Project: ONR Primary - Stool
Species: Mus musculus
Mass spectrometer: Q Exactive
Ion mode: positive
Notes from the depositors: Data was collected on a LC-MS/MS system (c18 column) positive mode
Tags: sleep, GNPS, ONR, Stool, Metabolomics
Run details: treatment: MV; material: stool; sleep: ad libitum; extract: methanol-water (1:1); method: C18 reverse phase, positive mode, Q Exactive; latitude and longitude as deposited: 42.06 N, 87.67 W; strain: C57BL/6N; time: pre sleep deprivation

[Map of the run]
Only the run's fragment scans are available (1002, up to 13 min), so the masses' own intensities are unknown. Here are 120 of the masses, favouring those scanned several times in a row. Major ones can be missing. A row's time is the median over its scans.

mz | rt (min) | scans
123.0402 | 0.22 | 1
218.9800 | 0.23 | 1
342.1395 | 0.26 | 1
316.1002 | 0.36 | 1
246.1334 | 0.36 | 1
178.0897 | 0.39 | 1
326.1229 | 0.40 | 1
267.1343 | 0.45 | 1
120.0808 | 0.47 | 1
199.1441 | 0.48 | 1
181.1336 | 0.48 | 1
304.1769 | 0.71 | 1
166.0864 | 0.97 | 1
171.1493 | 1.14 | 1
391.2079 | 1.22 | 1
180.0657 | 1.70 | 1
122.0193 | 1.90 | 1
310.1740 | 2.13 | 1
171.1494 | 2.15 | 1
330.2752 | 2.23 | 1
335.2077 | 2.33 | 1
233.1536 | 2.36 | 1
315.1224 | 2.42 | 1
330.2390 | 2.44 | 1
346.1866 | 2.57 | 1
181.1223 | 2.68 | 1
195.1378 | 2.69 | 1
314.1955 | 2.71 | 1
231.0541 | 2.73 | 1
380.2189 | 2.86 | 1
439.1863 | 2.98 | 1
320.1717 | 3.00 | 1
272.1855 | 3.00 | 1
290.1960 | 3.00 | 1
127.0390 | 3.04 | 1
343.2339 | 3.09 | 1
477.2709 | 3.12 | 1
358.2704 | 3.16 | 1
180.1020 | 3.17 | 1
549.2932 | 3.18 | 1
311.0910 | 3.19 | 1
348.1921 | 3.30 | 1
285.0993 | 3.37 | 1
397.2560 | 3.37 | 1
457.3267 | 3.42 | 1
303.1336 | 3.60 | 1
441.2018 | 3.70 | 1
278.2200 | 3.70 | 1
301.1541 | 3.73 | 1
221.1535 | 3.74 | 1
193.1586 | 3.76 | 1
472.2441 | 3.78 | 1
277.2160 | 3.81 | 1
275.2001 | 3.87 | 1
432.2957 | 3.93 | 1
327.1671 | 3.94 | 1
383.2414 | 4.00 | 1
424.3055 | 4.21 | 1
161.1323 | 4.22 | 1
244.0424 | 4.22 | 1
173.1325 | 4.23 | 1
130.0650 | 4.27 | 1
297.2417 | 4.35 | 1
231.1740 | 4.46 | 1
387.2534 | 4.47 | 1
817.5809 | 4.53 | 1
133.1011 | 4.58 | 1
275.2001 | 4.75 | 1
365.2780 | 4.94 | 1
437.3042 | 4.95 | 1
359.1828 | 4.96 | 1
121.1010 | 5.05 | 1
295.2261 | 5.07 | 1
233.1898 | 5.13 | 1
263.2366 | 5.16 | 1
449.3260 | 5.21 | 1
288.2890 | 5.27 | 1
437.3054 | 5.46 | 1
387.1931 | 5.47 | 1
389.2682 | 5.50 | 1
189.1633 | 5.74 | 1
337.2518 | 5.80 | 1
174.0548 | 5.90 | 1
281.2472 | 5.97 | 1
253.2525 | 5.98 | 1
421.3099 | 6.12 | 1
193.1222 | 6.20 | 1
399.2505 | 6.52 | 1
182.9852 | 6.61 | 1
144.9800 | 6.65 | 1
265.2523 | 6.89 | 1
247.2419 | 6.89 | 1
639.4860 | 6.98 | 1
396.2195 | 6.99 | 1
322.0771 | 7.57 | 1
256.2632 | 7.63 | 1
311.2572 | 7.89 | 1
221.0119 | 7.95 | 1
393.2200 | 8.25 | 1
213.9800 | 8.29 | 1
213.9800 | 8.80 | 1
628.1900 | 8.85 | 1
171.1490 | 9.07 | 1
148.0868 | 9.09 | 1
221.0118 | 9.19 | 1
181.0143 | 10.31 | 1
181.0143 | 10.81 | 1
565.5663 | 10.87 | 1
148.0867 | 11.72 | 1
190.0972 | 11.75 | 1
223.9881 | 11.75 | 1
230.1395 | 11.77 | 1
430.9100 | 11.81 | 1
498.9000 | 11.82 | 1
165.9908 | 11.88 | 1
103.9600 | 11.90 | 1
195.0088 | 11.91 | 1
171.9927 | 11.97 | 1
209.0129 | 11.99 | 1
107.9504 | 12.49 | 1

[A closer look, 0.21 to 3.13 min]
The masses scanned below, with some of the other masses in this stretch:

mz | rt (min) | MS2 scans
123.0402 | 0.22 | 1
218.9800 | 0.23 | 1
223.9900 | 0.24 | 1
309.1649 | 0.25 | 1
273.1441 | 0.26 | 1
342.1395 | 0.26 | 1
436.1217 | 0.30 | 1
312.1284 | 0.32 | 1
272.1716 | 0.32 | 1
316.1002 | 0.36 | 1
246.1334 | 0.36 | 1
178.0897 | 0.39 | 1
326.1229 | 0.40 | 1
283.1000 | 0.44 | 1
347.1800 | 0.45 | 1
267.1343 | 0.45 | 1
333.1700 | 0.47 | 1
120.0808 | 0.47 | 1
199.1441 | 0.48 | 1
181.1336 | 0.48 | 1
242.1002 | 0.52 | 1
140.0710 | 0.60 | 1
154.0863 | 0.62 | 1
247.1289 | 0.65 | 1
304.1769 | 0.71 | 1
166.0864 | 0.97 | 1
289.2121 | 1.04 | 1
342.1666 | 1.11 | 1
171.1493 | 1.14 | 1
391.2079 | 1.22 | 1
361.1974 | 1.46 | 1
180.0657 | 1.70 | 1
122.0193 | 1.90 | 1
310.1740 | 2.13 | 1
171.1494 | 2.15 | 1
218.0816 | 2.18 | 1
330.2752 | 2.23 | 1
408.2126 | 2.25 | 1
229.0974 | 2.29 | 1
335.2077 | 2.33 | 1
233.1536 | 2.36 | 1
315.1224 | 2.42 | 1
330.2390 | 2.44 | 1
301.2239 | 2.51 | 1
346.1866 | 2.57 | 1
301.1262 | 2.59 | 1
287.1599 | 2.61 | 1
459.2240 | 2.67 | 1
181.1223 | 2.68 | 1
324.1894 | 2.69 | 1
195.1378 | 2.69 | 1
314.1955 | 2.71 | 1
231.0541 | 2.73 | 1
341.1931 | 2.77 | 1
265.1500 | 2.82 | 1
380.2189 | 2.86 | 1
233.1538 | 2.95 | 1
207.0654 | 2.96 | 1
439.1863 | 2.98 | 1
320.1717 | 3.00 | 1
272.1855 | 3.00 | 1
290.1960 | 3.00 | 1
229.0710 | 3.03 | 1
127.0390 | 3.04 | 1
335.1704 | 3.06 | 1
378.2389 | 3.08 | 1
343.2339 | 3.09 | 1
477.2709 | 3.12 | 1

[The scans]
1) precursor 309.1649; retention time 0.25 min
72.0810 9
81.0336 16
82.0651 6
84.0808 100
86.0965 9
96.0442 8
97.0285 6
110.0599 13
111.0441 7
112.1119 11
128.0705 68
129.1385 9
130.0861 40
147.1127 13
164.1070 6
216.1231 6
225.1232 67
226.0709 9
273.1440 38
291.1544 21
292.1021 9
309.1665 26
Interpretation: Tentative: fructosyl-lysine (C12H24N2O7, [M+H]+), NC(CCCCNCC(=O)C(O)C(O)C(O)CO)C(=O)O, or a close isomer.
Fragment ions:
- 309.1665 C12H25N2O7+ (precursor)
- 291.1544 C12H23N2O6+ (loss of H2O)
- 273.1440 C12H21N2O5+ (loss of 2 H2O)
- 225.1232 C11H17N2O3+
- 164.1070 C10H14NO+
- 147.1127 C6H15N2O2+
- 130.0861 C6H12NO2+
- 128.0705 C6H10NO2+
- 111.0441 C6H7O2+
- 110.0599 C6H8NO+
- 96.0442 C5H6NO+
- 86.0965 C5H12N+
- 84.0808 C5H10N+
- 82.0651 C5H8N+
- 81.0336 C5H5O+

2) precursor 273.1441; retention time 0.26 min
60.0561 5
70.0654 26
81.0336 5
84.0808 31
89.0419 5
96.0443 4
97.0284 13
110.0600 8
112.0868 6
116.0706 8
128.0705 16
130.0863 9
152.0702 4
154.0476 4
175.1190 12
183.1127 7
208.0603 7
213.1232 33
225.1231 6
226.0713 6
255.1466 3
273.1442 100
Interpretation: Comes out with scan 1, and together they fit one molecule, C12H24N2O7, as [M+H]+ there and [M+H-2H2O]+ here. That would make the ion C12H21N2O5+.
Fragment ions:
- 273.1442 C12H21N2O5+ (precursor)
- 225.1231 C11H17N2O3+ (loss of CH4O2)
- 213.1232 C10H17N2O3+ (loss of C2H4O2)
- 183.1127 C9H15N2O2+ (loss of C3H6O3)
- 152.0702 C8H10NO2+
- 130.0863 C6H12NO2+
- 128.0705 C6H10NO2+
- 116.0706 C5H10NO2+
- 110.0600 C6H8NO+
- 97.0284 C5H5O2+
- 96.0443 C5H6NO+
- 84.0808 C5H10N+
- 81.0336 C5H5O+
- 70.0654 C4H8N+

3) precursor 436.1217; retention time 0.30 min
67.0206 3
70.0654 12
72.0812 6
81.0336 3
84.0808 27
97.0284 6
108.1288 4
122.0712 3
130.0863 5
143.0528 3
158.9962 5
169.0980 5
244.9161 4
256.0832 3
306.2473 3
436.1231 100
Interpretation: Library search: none. No confident formula. Low-mass fragments fit 130.0863 C6H12NO2+, 122.0712 C6H8N3+, 97.0284 C5H5O2+, 84.0808 C5H10N+, 81.0336 C5H5O+, 72.0812 C4H10N+, 70.0654 C4H8N+. Often a marker: 84.0808 (lysine or pipecolate immonium), 70.0654 (proline immonium); isomers are possible.

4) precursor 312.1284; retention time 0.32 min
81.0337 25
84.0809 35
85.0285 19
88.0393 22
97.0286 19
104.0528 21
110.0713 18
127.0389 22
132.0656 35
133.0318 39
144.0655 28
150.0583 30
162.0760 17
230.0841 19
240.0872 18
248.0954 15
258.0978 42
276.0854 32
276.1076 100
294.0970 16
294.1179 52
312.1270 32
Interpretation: Best ion formula, uncertain: C11H22NO9+. A better scan would help confirm this. (p = 0.78).
Structure candidates for C11H21NO9 [M+H]+, most likely first:
- 0.10 5-acetamido-2,4,6,7,8,9-hexahydroxynonanoic acid, CC(=O)NC(C(O)CC(O)C(=O)O)C(O)C(O)C(O)CO
- 0.05 2-amino-3,4,5,7,8,9,10-heptahydroxyundecanedial, NC(C=O)C(O)C(O)C(O)CC(O)C(O)C(O)C(O)C=O
- 0.03 O=C(CNC1C(CO)OC(O)C1O)C(O)C(O)C(O)CO (in silico)
- 0.82 not listed
Fragment ions:
- 312.1270 C11H22NO9+ (precursor)
- 294.1179 C11H20NO8+ (loss of H2O)
- 276.1076 C11H18NO7+ (loss of 2 H2O)
- 258.0978 C11H16NO6+ (loss of 3 H2O)
- 240.0872 C11H14NO5+
- 162.0760 C6H12NO4+
- 144.0655 C6H10NO3+
- 132.0656 C5H10NO3+
- 127.0389 C6H7O3+
- 97.0286 C5H5O2+
- 88.0393 C3H6NO2+
- 85.0285 C4H5O2+
- 84.0809 C5H10N+
- 81.0337 C5H5O+

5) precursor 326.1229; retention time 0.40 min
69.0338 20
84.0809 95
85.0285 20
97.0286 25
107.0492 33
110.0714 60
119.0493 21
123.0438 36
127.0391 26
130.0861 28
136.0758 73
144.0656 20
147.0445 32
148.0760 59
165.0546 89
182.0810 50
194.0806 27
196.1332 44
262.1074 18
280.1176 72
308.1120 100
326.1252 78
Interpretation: [M+H-H2O]+ of C15H21NO8; a weak lead is N-Fructosyl tyrosine, O=C(O)C(Cc1ccc(O)cc1)NCC1(O)OC(CO)C(O)C1O or something close to it. (p = 0.58).
Structure candidates for C15H21NO8 [M+H-H2O]+, most likely first:
- 0.24 N-Fructosyl tyrosine, O=C(O)C(Cc1ccc(O)cc1)NCC1(O)OC(CO)C(O)C1O
- 0.11 O=C(O)C(Cc1ccc(O)cc1)NCC(=O)C(O)C(O)C(O)CO
- 0.08 O=C(O)C(Cc1ccc(O)cc1)NC1(CO)OC(CO)C(O)C1O
- 0.06 N-(1-deoxy-fructopyranos-1-yl)-tyrosine betaine, O=C(O)C(Cc1ccc(O)cc1)NCC1(O)OCC(O)C(O)C1O
- 0.51 not listed
Fragment ions:
- 326.1252 C15H20NO7+ (precursor)
- 308.1120 C15H18NO6+ (loss of H2O)
- 280.1176 C14H18NO5+ (loss of CH2O2)
- 262.1074 C14H16NO4+ (loss of CH2O2 + H2O)
- 196.1332 C11H18NO2+
- 194.0806 C10H12NO3+
- 182.0810 C9H12NO3+
- 165.0546 C9H9O3+
- 148.0760 C9H10NO+
- 147.0445 C9H7O2+
- 144.0656 C6H10NO3+
- 136.0758 C8H10NO+
- 130.0861 C6H12NO2+
- 127.0391 C6H7O3+
- 123.0438 C7H7O2+
- 119.0493 C8H7O+
- 107.0492 C7H7O+
- 97.0286 C5H5O2+
- 85.0285 C4H5O2+
- 84.0809 C5H10N+
- 69.0338 C4H5O+

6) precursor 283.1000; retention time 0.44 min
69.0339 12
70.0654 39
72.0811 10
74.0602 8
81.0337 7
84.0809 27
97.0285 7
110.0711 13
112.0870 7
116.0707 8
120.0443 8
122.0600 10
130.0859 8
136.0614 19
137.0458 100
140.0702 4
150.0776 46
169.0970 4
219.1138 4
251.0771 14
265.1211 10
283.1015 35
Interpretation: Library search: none. No confident formula. Low-mass fragments fit 116.0707 C5H10NO2+, 112.0870 C5H10N3+, 110.0711 C5H8N3+, 97.0285 C5H5O2+, 81.0337 C5H5O+, 74.0602 C3H8NO+, 72.0811 C4H10N+, 70.0654 C4H8N+, 69.0339 C4H5O+. Often a marker: 70.0654 (proline immonium); isomers are possible.

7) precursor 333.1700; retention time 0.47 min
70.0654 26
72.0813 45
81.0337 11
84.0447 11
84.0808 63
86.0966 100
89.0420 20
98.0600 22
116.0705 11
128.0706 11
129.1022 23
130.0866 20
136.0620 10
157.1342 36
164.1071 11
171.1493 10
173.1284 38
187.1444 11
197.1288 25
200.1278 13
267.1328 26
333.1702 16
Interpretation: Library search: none. No confident formula. Low-mass fragments fit 173.1284 C8H17N2O2+, 171.1493 C9H19N2O+, 164.1071 C10H14NO+, 157.1342 C8H17N2O+, 130.0866 C6H12NO2+, 129.1022 C6H13N2O+, 128.0706 C6H10NO2+, 116.0705 C5H10NO2+, 98.0600 C5H8NO+, 86.0966 C5H12N+, 84.0808 C5H10N+, 84.0447 C4H6NO+, 81.0337 C5H5O+, 72.0813 C4H10N+, 70.0654 C4H8N+. Often a marker: 86.0966 (leucine or isoleucine immonium), 84.0808 (lysine or pipecolate immonium), 70.0654 (proline immonium); isomers are possible.

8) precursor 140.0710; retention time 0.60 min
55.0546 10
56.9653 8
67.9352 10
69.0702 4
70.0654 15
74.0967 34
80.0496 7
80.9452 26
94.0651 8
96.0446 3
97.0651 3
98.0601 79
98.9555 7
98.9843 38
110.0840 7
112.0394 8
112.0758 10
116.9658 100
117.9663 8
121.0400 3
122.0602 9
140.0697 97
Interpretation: Ion formula C7H10NO2+; adduct and structure open.

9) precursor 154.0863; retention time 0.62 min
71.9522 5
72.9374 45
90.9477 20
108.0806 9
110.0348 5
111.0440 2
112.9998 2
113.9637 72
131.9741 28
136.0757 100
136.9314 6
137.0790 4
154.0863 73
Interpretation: Ion formula C8H12NO2+; adduct and structure open.

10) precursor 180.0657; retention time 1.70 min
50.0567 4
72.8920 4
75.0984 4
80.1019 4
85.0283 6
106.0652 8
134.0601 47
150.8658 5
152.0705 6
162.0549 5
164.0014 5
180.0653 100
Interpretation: Likely formula C9H9NO3 ([M+H]+, ion C9H10NO3+). (p = 0.82).
Fragment ions:
- 180.0653 C9H10NO3+ (precursor)
- 162.0549 C9H8NO2+ (loss of H2O)
- 152.0705 C8H10NO2+ (loss of CO)
- 134.0601 C8H8NO+ (loss of CH2O2)
- 106.0652 C7H8N+ (loss of C2H2O3)
- 85.0283 C4H5O2+ (loss of C5H5NO)

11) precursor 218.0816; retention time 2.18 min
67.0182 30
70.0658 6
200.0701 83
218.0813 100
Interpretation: Best ion formula, uncertain: C12H12NO3+. (p = 0.75).
Fragment ions:
- 218.0813 C12H12NO3+ (precursor)
- 200.0701 C12H10NO2+ (loss of H2O)
- 70.0658 C4H8N+
- 67.0182 C4H3O+

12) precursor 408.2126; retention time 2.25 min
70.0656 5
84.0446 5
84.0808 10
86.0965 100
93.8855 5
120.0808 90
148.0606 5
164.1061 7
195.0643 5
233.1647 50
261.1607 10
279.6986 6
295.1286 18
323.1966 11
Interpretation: Likely formula C20H29N3O6 ([M+H]+, ion C20H30N3O6+). (p = 0.99). Likely class: Polypeptides.
Structure candidates for C20H29N3O6 [M+H]+, most likely first:
- 0.28 Leu-Phe-Glu, CC(C)CC(N)C(=O)NC(Cc1ccccc1)C(=O)NC(CCC(=O)O)C(=O)O
- 0.17 Ile-Phe-Glu, CCC(C)C(N)C(=O)NC(Cc1ccccc1)C(=O)NC(CCC(=O)O)C(=O)O
- 0.55 not listed
Fragment ions:
- 323.1966 C17H27N2O4+ (loss of C3H3NO2)
- 295.1286 C14H19N2O5+
- 261.1607 C15H21N2O2+
- 233.1647 C14H21N2O+
- 195.0643 C10H11O4+
- 164.1061 C10H14NO+
- 148.0606 C5H10NO4+
- 120.0808 C8H10N+
- 86.0965 C5H12N+
- 84.0808 C5H10N+
- 84.0446 C4H6NO+
- 70.0656 C4H8N+

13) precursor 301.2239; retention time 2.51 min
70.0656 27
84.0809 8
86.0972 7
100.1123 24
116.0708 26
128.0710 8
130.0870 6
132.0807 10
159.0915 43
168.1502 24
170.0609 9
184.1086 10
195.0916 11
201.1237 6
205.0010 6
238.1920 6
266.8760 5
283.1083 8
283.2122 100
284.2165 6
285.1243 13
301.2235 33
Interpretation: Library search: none. Candidate ion formulas, none certain: C14H29N4O3+, score 0.66. The first would be C14H28N4O3 as [M+H]+. Under C14H29N4O3+: peaks explained: 283.2122 C14H27N4O2+, 238.1920 C13H24N3O+, 201.1237 C9H17N2O3+, 184.1086 C8H14N3O2+, 168.1502 C9H18N3+, 159.0915 C10H11N2+, 132.0807 C9H10N+, 130.0870 C6H12NO2+, 128.0710 C6H10NO2+, 116.0708 C5H10NO2+, 100.1123 C6H14N+, 86.0972 C5H12N+, 84.0809 C5H10N+, 70.0656 C4H8N+.

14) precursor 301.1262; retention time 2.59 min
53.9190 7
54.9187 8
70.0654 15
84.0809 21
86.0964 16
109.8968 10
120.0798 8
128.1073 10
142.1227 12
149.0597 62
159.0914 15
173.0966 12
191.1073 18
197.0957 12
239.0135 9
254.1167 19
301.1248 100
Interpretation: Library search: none. No confident formula. Low-mass fragments fit 159.0914 C10H11N2+, 142.1227 C8H16NO+, 128.1073 C7H14NO+, 86.0964 C5H12N+, 84.0809 C5H10N+, 70.0654 C4H8N+. Often a marker: 159.0914 (tryptophan immonium), 86.0964 (leucine or isoleucine immonium), 84.0809 (lysine or pipecolate immonium); isomers are possible.

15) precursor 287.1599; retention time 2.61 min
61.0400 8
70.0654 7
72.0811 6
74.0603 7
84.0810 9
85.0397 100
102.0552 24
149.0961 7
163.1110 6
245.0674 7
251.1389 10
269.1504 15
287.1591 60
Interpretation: Best ion formula, uncertain: C13H23N2O5+. (p = 0.72).
Fragment ions:
- 287.1591 C13H23N2O5+ (precursor)
- 269.1504 C13H21N2O4+ (loss of H2O)
- 251.1389 C13H19N2O3+ (loss of 2 H2O)
- 163.1110 C11H15O+
- 149.0961 C10H13O+
- 102.0552 C4H8NO2+
- 85.0397 C3H5N2O+
- 84.0810 C5H10N+
- 74.0603 C3H8NO+
- 72.0811 C4H10N+
- 70.0654 C4H8N+

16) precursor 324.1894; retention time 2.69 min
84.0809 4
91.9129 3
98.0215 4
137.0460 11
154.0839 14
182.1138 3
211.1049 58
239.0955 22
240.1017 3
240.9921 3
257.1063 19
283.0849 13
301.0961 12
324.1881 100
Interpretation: Best ion formula, uncertain: C14H27N3NaO4+. A better scan would help confirm this.

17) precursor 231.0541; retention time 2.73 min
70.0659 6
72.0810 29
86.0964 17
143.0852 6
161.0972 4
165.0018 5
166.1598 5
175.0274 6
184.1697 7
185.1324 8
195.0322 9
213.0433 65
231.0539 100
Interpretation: Likely metal adduct ion. A better scan would help confirm this. (p = 0.93)

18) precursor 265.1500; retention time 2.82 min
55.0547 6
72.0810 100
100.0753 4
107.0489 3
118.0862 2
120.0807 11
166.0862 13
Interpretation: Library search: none. Candidate ion formulas, none certain: C9H21N4O5+, score 0.50. Low-mass fragments fit 120.0807 C8H10N+, 72.0810 C4H10N+, 55.0547 C4H7+.

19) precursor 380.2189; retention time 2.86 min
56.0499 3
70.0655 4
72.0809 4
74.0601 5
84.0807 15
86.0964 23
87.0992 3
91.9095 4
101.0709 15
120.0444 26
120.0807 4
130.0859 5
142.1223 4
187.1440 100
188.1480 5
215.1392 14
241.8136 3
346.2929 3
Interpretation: Likely formula C19H29N3O5 ([M+H]+, ion C19H30N3O5+). (p = 0.97).
Structure candidates for C19H29N3O5 [M+H]+, most likely first:
- 0.44 Thr-Ile-Phe, CCC(C)C(NC(=O)C(N)C(C)O)C(=O)NC(Cc1ccccc1)C(=O)O
- 0.07 Thr-Leu-Phe, CC(C)CC(NC(=O)C(N)C(C)O)C(=O)NC(Cc1ccccc1)C(=O)O
- 0.49 not listed
Fragment ions:
- 215.1392 C10H19N2O3+
- 187.1440 C9H19N2O2+
- 142.1223 C8H16NO+
- 130.0859 C6H12NO2+
- 120.0807 C8H10N+
- 120.0444 C7H6NO+
- 101.0709 C4H9N2O+
- 86.0964 C5H12N+
- 84.0807 C5H10N+
- 74.0601 C3H8NO+

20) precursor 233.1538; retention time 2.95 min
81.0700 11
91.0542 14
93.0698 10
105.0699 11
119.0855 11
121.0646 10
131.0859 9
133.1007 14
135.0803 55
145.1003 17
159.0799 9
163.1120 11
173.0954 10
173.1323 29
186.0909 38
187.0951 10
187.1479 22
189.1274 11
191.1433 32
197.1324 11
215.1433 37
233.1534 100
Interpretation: Ion formula C15H21O2+; adduct and structure open. (p = 0.98).
Fragment ions:
- 233.1534 C15H21O2+ (precursor)
- 215.1433 C15H19O+ (loss of H2O)
- 197.1324 C15H17+ (loss of 2 H2O)
- 191.1433 C13H19O+ (loss of C2H2O)
- 189.1274 C13H17O+ (loss of C2H4O)
- 187.1479 C14H19+ (loss of CH2O2)
- 173.1323 C13H17+ (loss of C2H4O2)
- 173.0954 C12H13O+ (loss of C3H8O)
- 163.1120 C11H15O+ (loss of C4H6O)
- 159.0799 C11H11O+ (loss of C4H10O)
- 145.1003 C11H13+ (loss of C4H8O2)
- 135.0803 C9H11O+ (loss of C6H10O)
- 133.1007 C10H13+
- 131.0859 C10H11+
- 121.0646 C8H9O+
- 119.0855 C9H11+
- 105.0699 C8H9+
- 93.0698 C7H9+
- 91.0542 C7H7+
- 81.0700 C6H9+

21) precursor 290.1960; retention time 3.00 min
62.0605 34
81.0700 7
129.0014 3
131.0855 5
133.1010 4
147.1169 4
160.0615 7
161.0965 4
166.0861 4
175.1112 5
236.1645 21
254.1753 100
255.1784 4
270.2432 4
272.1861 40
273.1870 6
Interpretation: Likely formula C14H27NO5 ([M+H]+, ion C14H28NO5+). (p = 0.97).
Fragment ions:
- 272.1861 C14H26NO4+ (loss of H2O)
- 254.1753 C14H24NO3+ (loss of 2 H2O)
- 236.1645 C14H22NO2+ (loss of 3 H2O)
- 175.1112 C12H15O+
- 161.0965 C11H13O+
- 147.1169 C11H15+
- 133.1010 C10H13+
- 131.0855 C10H11+
- 81.0700 C6H9+
- 62.0605 C2H8NO+

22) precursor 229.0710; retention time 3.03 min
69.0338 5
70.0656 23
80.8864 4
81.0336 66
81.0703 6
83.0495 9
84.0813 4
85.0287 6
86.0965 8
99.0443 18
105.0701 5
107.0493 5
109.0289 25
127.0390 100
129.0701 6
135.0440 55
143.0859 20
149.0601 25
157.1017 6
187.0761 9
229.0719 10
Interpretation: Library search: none. No confident formula. Low-mass fragments fit 127.0390 C6H7O3+, 109.0289 C6H5O2+, 99.0443 C5H7O2+, 85.0287 C4H5O2+, 83.0495 C5H7O+, 81.0703 C6H9+, 81.0336 C5H5O+, 70.0656 C4H8N+. Often a marker: 70.0656 (proline immonium); isomers are possible.

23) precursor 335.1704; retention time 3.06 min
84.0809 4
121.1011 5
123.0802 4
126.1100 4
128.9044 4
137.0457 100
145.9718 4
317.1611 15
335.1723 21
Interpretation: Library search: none. Candidate ion formulas, none certain: C16H23N4O4+, score 0.71. The first would be C16H22N4O4 as [M+H]+. Under C16H23N4O4+: assigned ions: 317.1611 C16H21N4O3+, 137.0457 C5H5N4O+, 121.1011 C9H13+. Neutral losses: H2O to 317.1611.

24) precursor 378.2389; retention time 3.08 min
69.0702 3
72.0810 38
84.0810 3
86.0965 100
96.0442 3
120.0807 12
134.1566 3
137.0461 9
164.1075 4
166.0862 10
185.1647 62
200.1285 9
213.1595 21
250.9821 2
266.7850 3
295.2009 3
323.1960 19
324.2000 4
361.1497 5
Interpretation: Likely formula C20H31N3O4 ([M+H]+, ion C20H32N3O4+). (p = 0.97).
Structure candidates for C20H31N3O4 [M+H]+, most likely first:
- 0.44 Ile-Val-Phe, CCC(C)C(N)C(=O)NC(C(=O)NC(Cc1ccccc1)C(=O)O)C(C)C
- 0.04 Leu-Val-Phe, CC(C)CC(N)C(=O)NC(C(=O)NC(Cc1ccccc1)C(=O)O)C(C)C
- 0.03 Val-Ile-Phe, CCC(C)C(NC(=O)C(N)C(C)C)C(=O)NC(Cc1ccccc1)C(=O)O
- 0.49 not listed
Fragment ions:
- 323.1960 C17H27N2O4+ (loss of C3H5N)
- 213.1595 C11H21N2O2+
- 200.1285 C10H18NO3+
- 185.1647 C10H21N2O+
- 166.0862 C9H12NO2+
- 164.1075 C10H14NO+
- 120.0807 C8H10N+
- 86.0965 C5H12N+
- 72.0810 C4H10N+

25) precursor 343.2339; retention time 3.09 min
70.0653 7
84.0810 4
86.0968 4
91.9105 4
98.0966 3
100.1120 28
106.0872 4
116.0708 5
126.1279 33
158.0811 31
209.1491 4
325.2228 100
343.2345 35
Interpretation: Formula C16H30N4O4 ([M+H]+), rings plus double bonds: 4. No structure assigned.
Fragment ions:
- 343.2345 C16H31N4O4+ (precursor)
- 325.2228 C16H29N4O3+ (loss of H2O)
- 209.1491 C8H21N2O4+
- 158.0811 C7H12NO3+
- 126.1279 C8H16N+
- 116.0708 C5H10NO2+
- 100.1120 C6H14N+
- 86.0968 C5H12N+
- 70.0653 C4H8N+

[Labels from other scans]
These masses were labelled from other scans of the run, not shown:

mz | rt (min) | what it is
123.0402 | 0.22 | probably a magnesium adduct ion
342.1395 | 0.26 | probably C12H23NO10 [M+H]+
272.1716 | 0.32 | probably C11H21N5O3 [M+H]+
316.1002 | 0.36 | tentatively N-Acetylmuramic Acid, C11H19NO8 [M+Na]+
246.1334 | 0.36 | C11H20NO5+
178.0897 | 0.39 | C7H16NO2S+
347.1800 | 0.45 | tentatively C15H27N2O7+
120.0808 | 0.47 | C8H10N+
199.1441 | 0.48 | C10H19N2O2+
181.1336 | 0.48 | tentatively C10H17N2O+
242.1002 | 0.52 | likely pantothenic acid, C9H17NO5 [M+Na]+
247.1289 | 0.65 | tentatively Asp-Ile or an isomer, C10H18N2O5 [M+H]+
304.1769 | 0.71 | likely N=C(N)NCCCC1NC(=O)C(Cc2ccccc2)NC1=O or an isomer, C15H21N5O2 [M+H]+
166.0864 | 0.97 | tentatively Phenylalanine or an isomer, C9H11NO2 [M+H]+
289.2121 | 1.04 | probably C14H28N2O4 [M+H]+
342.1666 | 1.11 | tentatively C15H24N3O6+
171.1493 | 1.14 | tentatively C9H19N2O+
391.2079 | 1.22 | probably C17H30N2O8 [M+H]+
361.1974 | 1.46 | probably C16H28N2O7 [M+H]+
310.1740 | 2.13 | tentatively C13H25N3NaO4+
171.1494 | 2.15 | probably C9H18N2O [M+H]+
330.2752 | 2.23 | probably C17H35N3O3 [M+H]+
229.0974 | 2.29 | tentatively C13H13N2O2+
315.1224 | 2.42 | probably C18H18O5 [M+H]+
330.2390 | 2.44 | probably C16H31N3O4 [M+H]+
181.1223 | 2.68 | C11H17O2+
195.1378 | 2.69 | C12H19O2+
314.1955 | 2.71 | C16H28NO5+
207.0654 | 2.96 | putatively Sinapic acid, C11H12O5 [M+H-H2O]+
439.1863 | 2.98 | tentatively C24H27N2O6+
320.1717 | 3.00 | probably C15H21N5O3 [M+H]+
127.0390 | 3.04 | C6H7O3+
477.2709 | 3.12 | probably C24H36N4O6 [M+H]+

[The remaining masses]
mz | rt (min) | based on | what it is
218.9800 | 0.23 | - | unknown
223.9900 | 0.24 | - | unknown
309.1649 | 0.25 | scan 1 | tentatively fructosyl-lysine or an isomer, C12H24N2O7 [M+H]+
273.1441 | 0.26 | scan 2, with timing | probably [M+H-2H2O]+ of the molecule that gives 309.1649 (tentatively fructosyl-lysine or an isomer)
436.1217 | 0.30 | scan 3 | unknown
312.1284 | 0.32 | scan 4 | tentatively C11H22NO9+
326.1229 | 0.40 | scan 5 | tentatively N-Fructosyl tyrosine or an isomer, C15H21NO8 [M+H-H2O]+
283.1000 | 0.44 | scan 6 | unknown
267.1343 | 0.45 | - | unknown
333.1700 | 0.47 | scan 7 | unknown
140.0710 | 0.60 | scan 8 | probably C7H10NO2+
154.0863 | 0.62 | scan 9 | probably C8H12NO2+
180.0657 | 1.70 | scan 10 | probably C9H9NO3 [M+H]+
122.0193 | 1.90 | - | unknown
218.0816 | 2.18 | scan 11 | tentatively C12H12NO3+
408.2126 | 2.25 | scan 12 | probably C20H29N3O6 [M+H]+
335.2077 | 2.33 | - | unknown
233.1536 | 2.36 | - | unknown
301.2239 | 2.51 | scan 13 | unknown
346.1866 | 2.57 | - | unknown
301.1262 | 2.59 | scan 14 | unknown
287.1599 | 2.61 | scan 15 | tentatively C13H23N2O5+
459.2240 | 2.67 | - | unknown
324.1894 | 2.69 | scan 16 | tentatively C14H27N3NaO4+
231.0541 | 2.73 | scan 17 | probably a metal adduct ion
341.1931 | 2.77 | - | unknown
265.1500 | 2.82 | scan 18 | unknown
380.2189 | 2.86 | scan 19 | probably C19H29N3O5 [M+H]+
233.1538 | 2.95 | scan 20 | C15H21O2+
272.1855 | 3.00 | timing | probably [M+H-H2O]+ of the molecule that gives 290.1960 (C14H27NO5)
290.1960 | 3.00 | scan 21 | probably C14H27NO5 [M+H]+
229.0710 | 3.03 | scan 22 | unknown
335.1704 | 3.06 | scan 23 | unknown
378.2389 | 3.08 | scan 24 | probably C20H31N3O4 [M+H]+
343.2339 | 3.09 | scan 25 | probably C16H30N4O4 [M+H]+

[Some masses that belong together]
- At 0.25 min, 2 masses probably come from one molecule, tentatively fructosyl-lysine or an isomer (C12H24N2O7): 309.1649 [M+H]+ and 273.1441 [M+H-2H2O]+.
- At 3.00 min, 2 masses probably come from one molecule, C14H27NO5: 290.1960 [M+H]+ and 272.1855 [M+H-H2O]+.